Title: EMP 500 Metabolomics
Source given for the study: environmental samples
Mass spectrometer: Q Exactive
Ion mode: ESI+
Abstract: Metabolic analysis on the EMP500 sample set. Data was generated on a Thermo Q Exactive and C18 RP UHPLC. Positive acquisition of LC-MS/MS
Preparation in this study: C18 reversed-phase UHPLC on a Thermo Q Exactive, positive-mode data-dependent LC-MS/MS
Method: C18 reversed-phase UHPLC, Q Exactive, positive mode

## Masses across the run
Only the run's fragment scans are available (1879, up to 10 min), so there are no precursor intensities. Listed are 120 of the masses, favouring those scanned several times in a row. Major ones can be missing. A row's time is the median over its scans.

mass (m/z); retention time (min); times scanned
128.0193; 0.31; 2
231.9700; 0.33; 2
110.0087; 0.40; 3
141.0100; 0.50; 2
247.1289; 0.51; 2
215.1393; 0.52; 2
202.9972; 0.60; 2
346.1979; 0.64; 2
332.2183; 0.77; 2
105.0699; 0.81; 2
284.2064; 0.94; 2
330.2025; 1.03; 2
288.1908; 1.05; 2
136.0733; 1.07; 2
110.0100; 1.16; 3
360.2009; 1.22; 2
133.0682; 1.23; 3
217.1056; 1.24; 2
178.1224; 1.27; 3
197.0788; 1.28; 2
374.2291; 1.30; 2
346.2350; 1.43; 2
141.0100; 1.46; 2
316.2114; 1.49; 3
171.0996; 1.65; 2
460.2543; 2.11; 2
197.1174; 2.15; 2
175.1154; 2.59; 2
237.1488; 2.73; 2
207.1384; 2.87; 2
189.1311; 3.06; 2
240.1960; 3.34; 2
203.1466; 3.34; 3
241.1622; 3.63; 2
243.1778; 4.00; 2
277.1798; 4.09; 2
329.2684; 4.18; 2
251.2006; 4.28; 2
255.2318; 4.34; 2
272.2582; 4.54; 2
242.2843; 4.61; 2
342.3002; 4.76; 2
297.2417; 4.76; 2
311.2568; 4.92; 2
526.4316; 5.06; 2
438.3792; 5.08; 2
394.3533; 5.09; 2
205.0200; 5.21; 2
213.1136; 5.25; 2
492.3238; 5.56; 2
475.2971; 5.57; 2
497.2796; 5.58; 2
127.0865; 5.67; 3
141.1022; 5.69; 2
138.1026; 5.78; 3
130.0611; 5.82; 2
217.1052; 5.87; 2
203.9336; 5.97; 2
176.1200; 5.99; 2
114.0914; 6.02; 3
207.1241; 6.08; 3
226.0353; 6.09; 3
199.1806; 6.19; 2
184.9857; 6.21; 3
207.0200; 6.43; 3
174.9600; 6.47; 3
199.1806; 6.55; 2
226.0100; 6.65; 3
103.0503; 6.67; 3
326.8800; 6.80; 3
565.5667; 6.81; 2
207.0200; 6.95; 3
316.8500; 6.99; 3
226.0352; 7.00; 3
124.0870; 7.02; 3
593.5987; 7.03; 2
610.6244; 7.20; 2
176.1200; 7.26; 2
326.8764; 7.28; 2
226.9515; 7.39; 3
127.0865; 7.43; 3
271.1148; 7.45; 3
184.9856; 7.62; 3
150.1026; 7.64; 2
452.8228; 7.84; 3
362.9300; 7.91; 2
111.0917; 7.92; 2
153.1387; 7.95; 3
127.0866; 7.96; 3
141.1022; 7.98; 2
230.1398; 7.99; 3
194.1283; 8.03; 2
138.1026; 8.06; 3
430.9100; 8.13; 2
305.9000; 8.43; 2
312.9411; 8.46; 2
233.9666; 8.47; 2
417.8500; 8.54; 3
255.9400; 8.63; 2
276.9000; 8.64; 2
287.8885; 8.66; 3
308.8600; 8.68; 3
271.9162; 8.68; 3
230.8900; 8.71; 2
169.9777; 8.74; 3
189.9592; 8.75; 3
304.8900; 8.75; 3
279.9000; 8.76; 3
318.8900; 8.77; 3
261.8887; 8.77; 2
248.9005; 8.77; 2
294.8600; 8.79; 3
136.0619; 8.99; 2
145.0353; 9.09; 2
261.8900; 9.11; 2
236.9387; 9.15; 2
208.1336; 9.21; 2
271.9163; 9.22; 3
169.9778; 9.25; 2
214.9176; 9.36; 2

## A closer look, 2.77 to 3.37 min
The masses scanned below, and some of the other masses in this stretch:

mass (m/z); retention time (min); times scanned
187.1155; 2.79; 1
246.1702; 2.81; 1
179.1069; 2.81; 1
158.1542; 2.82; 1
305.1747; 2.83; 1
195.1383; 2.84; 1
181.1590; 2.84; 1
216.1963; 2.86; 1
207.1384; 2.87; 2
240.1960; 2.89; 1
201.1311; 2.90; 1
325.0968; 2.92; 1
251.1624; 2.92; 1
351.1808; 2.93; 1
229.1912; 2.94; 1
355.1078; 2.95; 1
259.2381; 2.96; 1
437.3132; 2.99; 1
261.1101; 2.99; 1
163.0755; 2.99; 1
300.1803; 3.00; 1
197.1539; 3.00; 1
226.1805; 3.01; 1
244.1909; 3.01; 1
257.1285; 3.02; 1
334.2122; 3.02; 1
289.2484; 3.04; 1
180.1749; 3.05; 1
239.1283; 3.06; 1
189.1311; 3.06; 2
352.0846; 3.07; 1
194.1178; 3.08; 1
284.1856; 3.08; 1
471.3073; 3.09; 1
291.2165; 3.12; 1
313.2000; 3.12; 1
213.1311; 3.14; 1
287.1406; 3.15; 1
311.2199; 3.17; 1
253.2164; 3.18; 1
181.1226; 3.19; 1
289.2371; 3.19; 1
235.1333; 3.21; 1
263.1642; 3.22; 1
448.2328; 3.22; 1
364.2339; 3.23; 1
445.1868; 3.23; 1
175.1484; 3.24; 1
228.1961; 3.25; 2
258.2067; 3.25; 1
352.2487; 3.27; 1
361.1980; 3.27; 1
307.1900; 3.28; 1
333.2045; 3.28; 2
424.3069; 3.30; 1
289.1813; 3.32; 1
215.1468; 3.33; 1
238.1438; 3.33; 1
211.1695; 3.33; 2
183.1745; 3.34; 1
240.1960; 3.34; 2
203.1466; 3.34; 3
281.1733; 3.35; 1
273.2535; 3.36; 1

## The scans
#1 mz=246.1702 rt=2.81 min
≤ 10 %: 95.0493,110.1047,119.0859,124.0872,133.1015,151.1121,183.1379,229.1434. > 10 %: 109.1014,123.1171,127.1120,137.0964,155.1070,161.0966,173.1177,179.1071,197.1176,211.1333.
Composition C12H24NO4+; not identified further. (p = 1.00).
Peak formulas, by exact mass:
229.1434 C12H21O4+
211.1333 C12H19O3+
197.1176 C11H17O3+
183.1379 C11H19O2+
179.1071 C11H15O2+
173.1177 C9H17O3+
161.0966 C11H13O+
155.1070 C9H15O2+
151.1121 C10H15O+
137.0964 C9H13O+
133.1015 C10H13+
127.1120 C8H15O+
123.1171 C9H15+
119.0859 C9H11+
109.1014 C8H13+
95.0493 C6H7O+

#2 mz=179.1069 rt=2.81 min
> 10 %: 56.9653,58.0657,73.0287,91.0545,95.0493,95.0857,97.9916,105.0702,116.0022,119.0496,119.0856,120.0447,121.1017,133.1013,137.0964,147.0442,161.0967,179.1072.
Composition C11H15O2+; not identified further. (p = 1.00).
Peak formulas, by exact mass:
179.1072 C11H15O2+ precursor
161.0967 C11H13O+
137.0964 C9H13O+
133.1013 C10H13+
121.1017 C9H13+
119.0856 C9H11+
119.0496 C8H7O+
105.0702 C8H9+
95.0857 C7H11+
95.0493 C6H7O+
91.0545 C7H7+
73.0287 C3H5O2+

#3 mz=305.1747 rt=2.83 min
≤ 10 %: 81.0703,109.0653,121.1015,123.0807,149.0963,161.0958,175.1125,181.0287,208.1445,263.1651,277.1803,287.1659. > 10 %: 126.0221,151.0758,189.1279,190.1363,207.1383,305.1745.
Composition C18H25O4+; not identified further. (p = 0.99).
Peak formulas, by exact mass:
305.1745 C18H25O4+ precursor
287.1659 C18H23O3+
277.1803 C17H25O3+
207.1383 C13H19O2+
190.1363 C13H18O+•
189.1279 C13H17O+
175.1125 C12H15O+
151.0758 C9H11O2+
123.0807 C8H11O+
121.1015 C9H13+
109.0653 C7H9O+
81.0703 C6H9+

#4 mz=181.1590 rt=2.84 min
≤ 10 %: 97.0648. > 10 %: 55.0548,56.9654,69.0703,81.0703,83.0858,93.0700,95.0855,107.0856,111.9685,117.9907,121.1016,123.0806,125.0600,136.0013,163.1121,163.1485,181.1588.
Composition C12H21O+; not identified further. (p = 1.00).
Peak formulas, by exact mass:
181.1588 C12H21O+ precursor
163.1485 C12H19+
123.0806 C8H11O+
121.1016 C9H13+
107.0856 C8H11+
97.0648 C6H9O+
95.0855 C7H11+
93.0700 C7H9+
83.0858 C6H11+
81.0703 C6H9+
69.0703 C5H9+
55.0548 C4H7+

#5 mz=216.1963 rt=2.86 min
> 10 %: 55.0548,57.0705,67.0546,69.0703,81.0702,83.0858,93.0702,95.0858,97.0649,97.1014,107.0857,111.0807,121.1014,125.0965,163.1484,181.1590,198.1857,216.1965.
Composition C12H26NO2+; not identified further. (p = 1.00).
Peak formulas, by exact mass:
216.1965 C12H26NO2+ precursor
198.1857 C12H24NO+
181.1590 C12H21O+
163.1484 C12H19+
121.1014 C9H13+
111.0807 C7H11O+
107.0857 C8H11+
97.1014 C7H13+
97.0649 C6H9O+
95.0858 C7H11+
93.0702 C7H9+
83.0858 C6H11+
81.0702 C6H9+
69.0703 C5H9+
67.0546 C5H7+
57.0705 C4H9+
55.0548 C4H7+

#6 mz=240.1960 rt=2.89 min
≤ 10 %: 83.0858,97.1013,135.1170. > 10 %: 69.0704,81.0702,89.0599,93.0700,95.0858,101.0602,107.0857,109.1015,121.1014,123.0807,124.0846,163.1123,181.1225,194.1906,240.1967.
Composition C14H26NO2+; not identified further. (p = 0.98).
Peak formulas, by exact mass:
240.1967 C14H26NO2+ precursor
194.1906 C13H24N+
181.1225 C11H17O2+
163.1123 C11H15O+
135.1170 C10H15+
123.0807 C8H11O+
121.1014 C9H13+
109.1015 C8H13+
107.0857 C8H11+
101.0602 C5H9O2+
97.1013 C7H13+
95.0858 C7H11+
93.0700 C7H9+
83.0858 C6H11+
81.0702 C6H9+
69.0704 C5H9+

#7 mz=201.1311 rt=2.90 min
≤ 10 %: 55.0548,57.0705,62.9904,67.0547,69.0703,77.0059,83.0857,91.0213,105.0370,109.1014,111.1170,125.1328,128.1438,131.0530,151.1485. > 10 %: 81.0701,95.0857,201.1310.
Composition C11H21OS+; not identified further. (p = 0.99).
Peak formulas, by exact mass:
201.1310 C11H21OS+ precursor
151.1485 C11H19+
131.0530 C6H11OS+
125.1328 C9H17+
111.1170 C8H15+
109.1014 C8H13+
95.0857 C7H11+
91.0213 C3H7OS+
83.0857 C6H11+
81.0701 C6H9+
77.0059 C2H5OS+
69.0703 C5H9+
67.0547 C5H7+
62.9904 CH3OS+
57.0705 C4H9+
55.0548 C4H7+

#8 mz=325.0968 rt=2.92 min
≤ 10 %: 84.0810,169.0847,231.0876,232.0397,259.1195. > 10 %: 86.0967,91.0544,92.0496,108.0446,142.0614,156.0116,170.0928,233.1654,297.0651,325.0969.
Ion C13H17N4O4S+, likely [M+H]+ of C13H16N4O4S; structure open. (p = 0.97). Class: Benzene and substituted derivatives.
Peak formulas, by exact mass:
325.0969 C13H17N4O4S+ precursor
297.0651 C11H13N4O4S+
259.1195 C13H15N4O2+
232.0397 C7H10N3O4S+
231.0876 C11H11N4O2+
170.0928 C7H12N3O2+
156.0116 C6H6NO2S+
142.0614 C5H8N3O2+
108.0446 C6H6NO+
92.0496 C6H6N+
91.0544 C7H7+
86.0967 C5H12N+
84.0810 C5H10N+
Ranked candidates for C13H16N4O4S [M+H]+:
CCOc1nc(NS(=O)(=O)c2ccc(N)cc2)cc(OC)n1 (in silico): 0.09
CCOc1cc(NS(=O)(=O)c2ccc(N)cc2)nc(OC)n1 (in silico): 0.05
CCOc1cc(OC)nc(NS(=O)(=O)c2ccc(N)cc2)n1 (in silico): 0.03
not listed: 0.83

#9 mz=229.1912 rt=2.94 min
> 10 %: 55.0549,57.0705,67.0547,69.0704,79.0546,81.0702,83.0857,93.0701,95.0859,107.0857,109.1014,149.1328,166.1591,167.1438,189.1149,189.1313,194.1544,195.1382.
Composition C12H25N2O2+; not identified further. This ion alone may not settle the call. (p = 0.93).
Peak formulas, by exact mass:
194.1544 C12H20NO+
167.1438 C11H19O+
166.1591 C11H20N+
149.1328 C11H17+
109.1014 C8H13+
107.0857 C8H11+
95.0859 C7H11+
93.0701 C7H9+
83.0857 C6H11+
81.0702 C6H9+
79.0546 C6H7+
69.0704 C5H9+
67.0547 C5H7+
57.0705 C4H9+
55.0549 C4H7+

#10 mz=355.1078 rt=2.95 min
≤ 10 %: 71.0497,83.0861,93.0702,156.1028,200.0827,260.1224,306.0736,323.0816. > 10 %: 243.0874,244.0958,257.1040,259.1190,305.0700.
Ion C14H19N4O5S+, likely [M+H]+ of C14H18N4O5S; structure open. (p = 0.95).
Peak formulas, by exact mass:
323.0816 C13H15N4O4S+
305.0700 C13H13N4O3S+
259.1190 C13H15N4O2+
257.1040 C13H13N4O2+
244.0958 C12H12N4O2+•
243.0874 C12H11N4O2+
156.1028 C8H14NO2+

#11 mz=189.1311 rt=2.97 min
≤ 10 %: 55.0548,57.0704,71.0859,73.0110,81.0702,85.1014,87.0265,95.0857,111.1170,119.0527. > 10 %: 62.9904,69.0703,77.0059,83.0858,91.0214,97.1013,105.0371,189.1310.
Composition C10H21OS+; not identified further. (p = 1.00).
Peak formulas, by exact mass:
189.1310 C10H21OS+ precursor
119.0527 C5H11OS+
111.1170 C8H15+
105.0371 C4H9OS+
97.1013 C7H13+
95.0857 C7H11+
91.0214 C3H7OS+
87.0265 C4H7S+
85.1014 C6H13+
83.0858 C6H11+
81.0702 C6H9+
77.0059 C2H5OS+
73.0110 C3H5S+
71.0859 C5H11+
69.0703 C5H9+
62.9904 CH3OS+
57.0704 C4H9+
55.0548 C4H7+

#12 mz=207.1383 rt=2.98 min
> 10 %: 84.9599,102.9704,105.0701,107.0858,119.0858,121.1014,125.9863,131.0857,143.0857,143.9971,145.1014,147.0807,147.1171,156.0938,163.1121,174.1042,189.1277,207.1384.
Composition C13H19O2+; not identified further. (p = 1.00).
Peak formulas, by exact mass:
207.1384 C13H19O2+ precursor
189.1277 C13H17O+
174.1042 C12H14O+•
163.1121 C11H15O+
156.0938 C12H12+•
147.1171 C11H15+
147.0807 C10H11O+
145.1014 C11H13+
143.0857 C11H11+
131.0857 C10H11+
121.1014 C9H13+
119.0858 C9H11+
107.0858 C8H11+
105.0701 C8H9+

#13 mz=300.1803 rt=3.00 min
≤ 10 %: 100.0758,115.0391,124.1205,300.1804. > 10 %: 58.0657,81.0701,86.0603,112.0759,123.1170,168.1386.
Composition C15H26NO5+; not identified further. (p = 1.00).
Peak formulas, by exact mass:
300.1804 C15H26NO5+ precursor
168.1386 C10H18NO+
123.1170 C9H15+
115.0391 C5H7O3+
112.0759 C6H10NO+
100.0758 C5H10NO+
86.0603 C4H8NO+
81.0701 C6H9+
58.0657 C3H8N+

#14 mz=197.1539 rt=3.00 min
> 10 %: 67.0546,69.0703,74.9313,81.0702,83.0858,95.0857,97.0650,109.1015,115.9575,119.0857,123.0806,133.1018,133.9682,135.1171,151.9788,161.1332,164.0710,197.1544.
Composition C12H21O2+; not identified further. (p = 1.00).
Peak formulas, by exact mass:
197.1544 C12H21O2+ precursor
161.1332 C12H17+
135.1171 C10H15+
133.1018 C10H13+
123.0806 C8H11O+
119.0857 C9H11+
109.1015 C8H13+
97.0650 C6H9O+
95.0857 C7H11+
83.0858 C6H11+
81.0702 C6H9+
69.0703 C5H9+
67.0546 C5H7+

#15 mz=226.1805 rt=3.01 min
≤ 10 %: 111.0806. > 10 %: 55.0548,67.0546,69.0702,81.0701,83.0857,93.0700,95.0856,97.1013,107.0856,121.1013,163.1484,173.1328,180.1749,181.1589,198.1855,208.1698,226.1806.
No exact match. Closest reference: FA 13:1;O2 ([M+H-H2O]+ 227.1642), shifted by -0.9840 (+HN -O). (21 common, 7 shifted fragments) That gives C13H24NO2+. Suggests O replaced by NH (such as acid to amide). The formula is firmer than the structure.
Peak formulas, by exact mass:
226.1806 C13H24NO2+ precursor
181.1589 C12H21O+
180.1749 C12H22N+
163.1484 C12H19+
121.1013 C9H13+
111.0806 C7H11O+
107.0856 C8H11+
97.1013 C7H13+
95.0856 C7H11+
93.0700 C7H9+
83.0857 C6H11+
81.0701 C6H9+
69.0702 C5H9+
67.0546 C5H7+
55.0548 C4H7+

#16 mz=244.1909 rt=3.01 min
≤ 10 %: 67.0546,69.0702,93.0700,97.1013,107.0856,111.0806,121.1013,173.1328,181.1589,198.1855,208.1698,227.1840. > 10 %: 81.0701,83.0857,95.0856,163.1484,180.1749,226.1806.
Ion C13H26NO3+, likely [M+H]+ of C13H25NO3; structure open. (p = 0.99). Class: Fatty Acyls.
Peak formulas, by exact mass:
226.1806 C13H24NO2+
208.1698 C13H22NO+
198.1855 C12H24NO+
181.1589 C12H21O+
180.1749 C12H22N+
173.1328 C13H17+
163.1484 C12H19+
121.1013 C9H13+
107.0856 C8H11+
97.1013 C7H13+
95.0856 C7H11+
93.0700 C7H9+
83.0857 C6H11+
81.0701 C6H9+
69.0702 C5H9+
Ranked candidates for C13H25NO3 [M+H]+:
13-amino-13-oxotridecanoic acid, NC(=O)CCCCCCCCCCCC(=O)O (in silico): 0.21
not listed: 0.79

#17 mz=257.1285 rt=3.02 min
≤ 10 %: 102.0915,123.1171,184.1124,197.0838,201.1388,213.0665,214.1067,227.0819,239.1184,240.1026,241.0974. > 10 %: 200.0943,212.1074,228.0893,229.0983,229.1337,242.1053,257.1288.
Composition C15H17N2O2+; not identified further. (p = 1.00).
Peak formulas, by exact mass:
257.1288 C15H17N2O2+ precursor
242.1053 C14H14N2O2+•
241.0974 C14H13N2O2+
240.1026 C15H14NO2+
239.1184 C15H15N2O+
229.1337 C14H17N2O+
229.0983 C13H13N2O2+
228.0893 C13H12N2O2+•
227.0819 C13H11N2O2+
213.0665 C12H9N2O2+
212.1074 C14H14NO+
201.1388 C13H17N2+
200.0943 C12H12N2O+•
197.0838 C13H11NO+•
184.1124 C13H14N+
102.0915 C5H12NO+

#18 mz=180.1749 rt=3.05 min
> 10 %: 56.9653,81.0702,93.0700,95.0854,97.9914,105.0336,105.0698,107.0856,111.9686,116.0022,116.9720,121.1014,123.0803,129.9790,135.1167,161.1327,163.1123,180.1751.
Composition C12H22N+; not identified further. Possibly formed in the source. Some main peaks are unassigned, so the spectrum may be mixed.

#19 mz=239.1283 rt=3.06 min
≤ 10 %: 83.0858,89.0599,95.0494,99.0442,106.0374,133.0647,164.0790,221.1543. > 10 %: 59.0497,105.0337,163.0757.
Ion C13H19O4+, likely [M+H]+ of C13H18O4; structure open. (p = 0.97).
Peak formulas, by exact mass:
163.0757 C10H11O2+
133.0647 C9H9O+
105.0337 C7H5O+
89.0599 C4H9O2+
59.0497 C3H7O+
Ranked candidates for C13H18O4 [M+H]+:
2-[2-(2-methoxyethoxy)ethoxy]-1-phenylethanone, COCCOCCOCC(=O)c1ccccc1: 0.14
1-(2-hydroxypropoxy)propan-2-yl benzoate, CC(O)COCC(C)OC(=O)c1ccccc1: 0.09
not listed: 0.77

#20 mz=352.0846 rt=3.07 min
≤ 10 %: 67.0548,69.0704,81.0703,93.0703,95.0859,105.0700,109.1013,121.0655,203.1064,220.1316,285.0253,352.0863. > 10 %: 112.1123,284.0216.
Tentative formulas, best first: C16H18NO6S+, score 0.60; C19H15ClN3O2+, score 0.39. The first would be C16H17NO6S as [M+H]+. Assuming C16H18NO6S+: peaks explained: 284.0216 C11H10NO6S+, 95.0859 C7H11+, 81.0703 C6H9+, 69.0704 C5H9+. Losses from the precursor: C5H8 to 284.0216.

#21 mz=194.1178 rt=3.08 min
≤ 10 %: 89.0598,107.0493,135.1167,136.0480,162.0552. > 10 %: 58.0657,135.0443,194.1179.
Composition C11H16NO2+; not identified further. (p = 1.00).
Peak formulas, by exact mass:
194.1179 C11H16NO2+ precursor
135.0443 C8H7O2+
107.0493 C7H7O+
58.0657 C3H8N+

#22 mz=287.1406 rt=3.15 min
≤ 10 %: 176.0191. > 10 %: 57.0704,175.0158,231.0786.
Ion C14H24O4P+, likely [M+H]+ of C14H23O4P; structure open. (p = 0.99).
Peak formulas, by exact mass:
231.0786 C10H16O4P+
175.0158 C6H8O4P+
57.0704 C4H9+

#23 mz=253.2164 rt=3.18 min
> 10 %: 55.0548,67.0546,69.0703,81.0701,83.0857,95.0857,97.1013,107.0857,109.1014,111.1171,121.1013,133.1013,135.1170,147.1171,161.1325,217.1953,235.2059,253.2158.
Composition C16H29O2+; not identified further. (p = 1.00).
Peak formulas, by exact mass:
253.2158 C16H29O2+ precursor
235.2059 C16H27O+
217.1953 C16H25+
135.1170 C10H15+
133.1013 C10H13+
121.1013 C9H13+
111.1171 C8H15+
109.1014 C8H13+
107.0857 C8H11+
97.1013 C7H13+
95.0857 C7H11+
83.0857 C6H11+
81.0701 C6H9+
69.0703 C5H9+
67.0546 C5H7+
55.0548 C4H7+

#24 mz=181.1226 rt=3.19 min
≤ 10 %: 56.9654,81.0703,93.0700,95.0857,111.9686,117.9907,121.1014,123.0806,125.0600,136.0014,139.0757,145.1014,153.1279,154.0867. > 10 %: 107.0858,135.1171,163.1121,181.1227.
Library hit: Dihydroactinidiolide; C11H16O2; [M+H]+; C1CC(C)(C)C2=CC(=O)OC2(C)C1. No standard was run, so an isomer is possible.
Peak formulas, by exact mass:
181.1227 C11H17O2+ precursor
163.1121 C11H15O+
153.1279 C10H17O+
145.1014 C11H13+
139.0757 C8H11O2+
135.1171 C10H15+
125.0600 C7H9O2+
123.0806 C8H11O+
121.1014 C9H13+
107.0858 C8H11+
95.0857 C7H11+
93.0700 C7H9+
81.0703 C6H9+

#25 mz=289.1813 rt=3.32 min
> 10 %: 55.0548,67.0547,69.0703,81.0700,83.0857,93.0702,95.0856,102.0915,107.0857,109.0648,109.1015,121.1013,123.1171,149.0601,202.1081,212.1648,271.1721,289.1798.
Ion formula probably C18H25O3+. This scan alone may not settle the call. (p = 0.86).
Peak formulas, by exact mass:
289.1798 C18H25O3+ precursor
149.0601 C9H9O2+
123.1171 C9H15+
121.1013 C9H13+
109.1015 C8H13+
109.0648 C7H9O+
107.0857 C8H11+
95.0856 C7H11+
93.0702 C7H9+
83.0857 C6H11+
81.0700 C6H9+
69.0703 C5H9+
67.0547 C5H7+
55.0548 C4H7+
Ranked candidates for C18H26O4 [M+H-H2O]+:
CCC=CCC1C(=O)C=CC1C=CC(O)CCCCC(=O)O: 0.07
CCC=CCC(O)C=CC1C(=O)C=CC1CCCCC(=O)O: 0.07
CCC=CCC1=C(C=CC(O)CCCCC(=O)O)C(=O)CC1: 0.05
not listed: 0.81

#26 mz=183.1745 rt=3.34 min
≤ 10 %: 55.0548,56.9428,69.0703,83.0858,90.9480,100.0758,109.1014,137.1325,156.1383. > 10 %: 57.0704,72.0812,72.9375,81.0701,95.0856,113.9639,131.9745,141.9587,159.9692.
Ion C12H23O+, likely [M+H]+ of C12H22O; structure open. Some main peaks are unassigned, so the spectrum may be mixed.

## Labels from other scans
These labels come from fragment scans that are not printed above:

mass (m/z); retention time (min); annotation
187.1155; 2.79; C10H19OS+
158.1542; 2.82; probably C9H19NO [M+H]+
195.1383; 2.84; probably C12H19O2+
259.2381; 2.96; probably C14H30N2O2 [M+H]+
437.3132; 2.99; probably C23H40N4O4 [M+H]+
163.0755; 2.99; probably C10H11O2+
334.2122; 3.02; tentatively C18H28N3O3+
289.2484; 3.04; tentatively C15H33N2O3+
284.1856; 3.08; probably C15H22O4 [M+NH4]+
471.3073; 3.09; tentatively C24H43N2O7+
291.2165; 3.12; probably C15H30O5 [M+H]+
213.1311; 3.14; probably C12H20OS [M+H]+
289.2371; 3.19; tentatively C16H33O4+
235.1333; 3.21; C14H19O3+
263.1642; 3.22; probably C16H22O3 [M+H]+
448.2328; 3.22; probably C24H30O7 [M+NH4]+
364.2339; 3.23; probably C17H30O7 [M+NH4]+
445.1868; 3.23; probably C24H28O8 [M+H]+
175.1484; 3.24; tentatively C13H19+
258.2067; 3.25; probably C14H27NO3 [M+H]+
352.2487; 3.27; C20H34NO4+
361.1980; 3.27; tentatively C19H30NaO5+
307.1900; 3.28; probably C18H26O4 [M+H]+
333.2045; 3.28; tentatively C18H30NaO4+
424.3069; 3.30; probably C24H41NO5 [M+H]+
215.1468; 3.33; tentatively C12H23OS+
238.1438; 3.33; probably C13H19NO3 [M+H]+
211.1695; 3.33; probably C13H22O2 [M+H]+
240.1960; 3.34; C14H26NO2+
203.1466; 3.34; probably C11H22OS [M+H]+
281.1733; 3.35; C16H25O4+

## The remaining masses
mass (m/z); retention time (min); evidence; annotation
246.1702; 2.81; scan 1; C12H24NO4+
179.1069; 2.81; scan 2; C11H15O2+
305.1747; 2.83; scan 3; C18H25O4+
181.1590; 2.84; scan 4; C12H21O+
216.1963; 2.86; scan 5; C12H26NO2+
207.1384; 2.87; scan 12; C13H19O2+
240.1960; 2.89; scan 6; C14H26NO2+
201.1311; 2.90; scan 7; C11H21OS+
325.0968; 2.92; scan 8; probably C13H16N4O4S [M+H]+
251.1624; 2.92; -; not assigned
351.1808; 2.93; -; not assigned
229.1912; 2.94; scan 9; probably C12H25N2O2+
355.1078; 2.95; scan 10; probably C14H18N4O5S [M+H]+
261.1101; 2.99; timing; probably [M+Na]+ of the molecule that gives 239.1283 (C13H18O4)
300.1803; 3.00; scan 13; C15H26NO5+
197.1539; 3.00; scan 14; C12H21O2+
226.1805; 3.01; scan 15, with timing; probably [M+H-H2O]+ of the molecule that gives 244.1909 (C13H25NO3)
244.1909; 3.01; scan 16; probably C13H25NO3 [M+H]+
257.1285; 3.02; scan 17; C15H17N2O2+
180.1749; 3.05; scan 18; probably C12H22N+ (the spectrum may be mixed)
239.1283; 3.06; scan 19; probably C13H18O4 [M+H]+
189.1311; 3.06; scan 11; C10H21OS+
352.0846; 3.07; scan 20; not assigned
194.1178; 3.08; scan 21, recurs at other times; C11H16NO2+ (perhaps background, or a peak's tail)
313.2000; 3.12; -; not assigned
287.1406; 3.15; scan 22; probably C14H23O4P [M+H]+
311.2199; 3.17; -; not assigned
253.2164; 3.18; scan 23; C16H29O2+
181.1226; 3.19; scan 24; putatively Dihydroactinidiolide, C11H16O2 [M+H]+
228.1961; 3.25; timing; probably [M+NH4]+ of the molecule that gives 211.1695 (C13H22O2)
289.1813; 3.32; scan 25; tentatively C18H25O3+
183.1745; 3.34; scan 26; probably C12H22O [M+H]+ (the spectrum may be mixed)
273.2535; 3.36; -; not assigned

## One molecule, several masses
- At 3.01 min, 2 masses probably come from one molecule, C13H25NO3: 244.1909 [M+H]+ and 226.1805 [M+H-H2O]+.
- At 3.06 min, 2 masses probably come from one molecule, C13H18O4: 239.1283 [M+H]+ and 261.1101 [M+Na]+.
- At 3.33 min, 2 masses probably come from one molecule, C13H22O2: 211.1695 [M+H]+ and 228.1961 [M+NH4]+.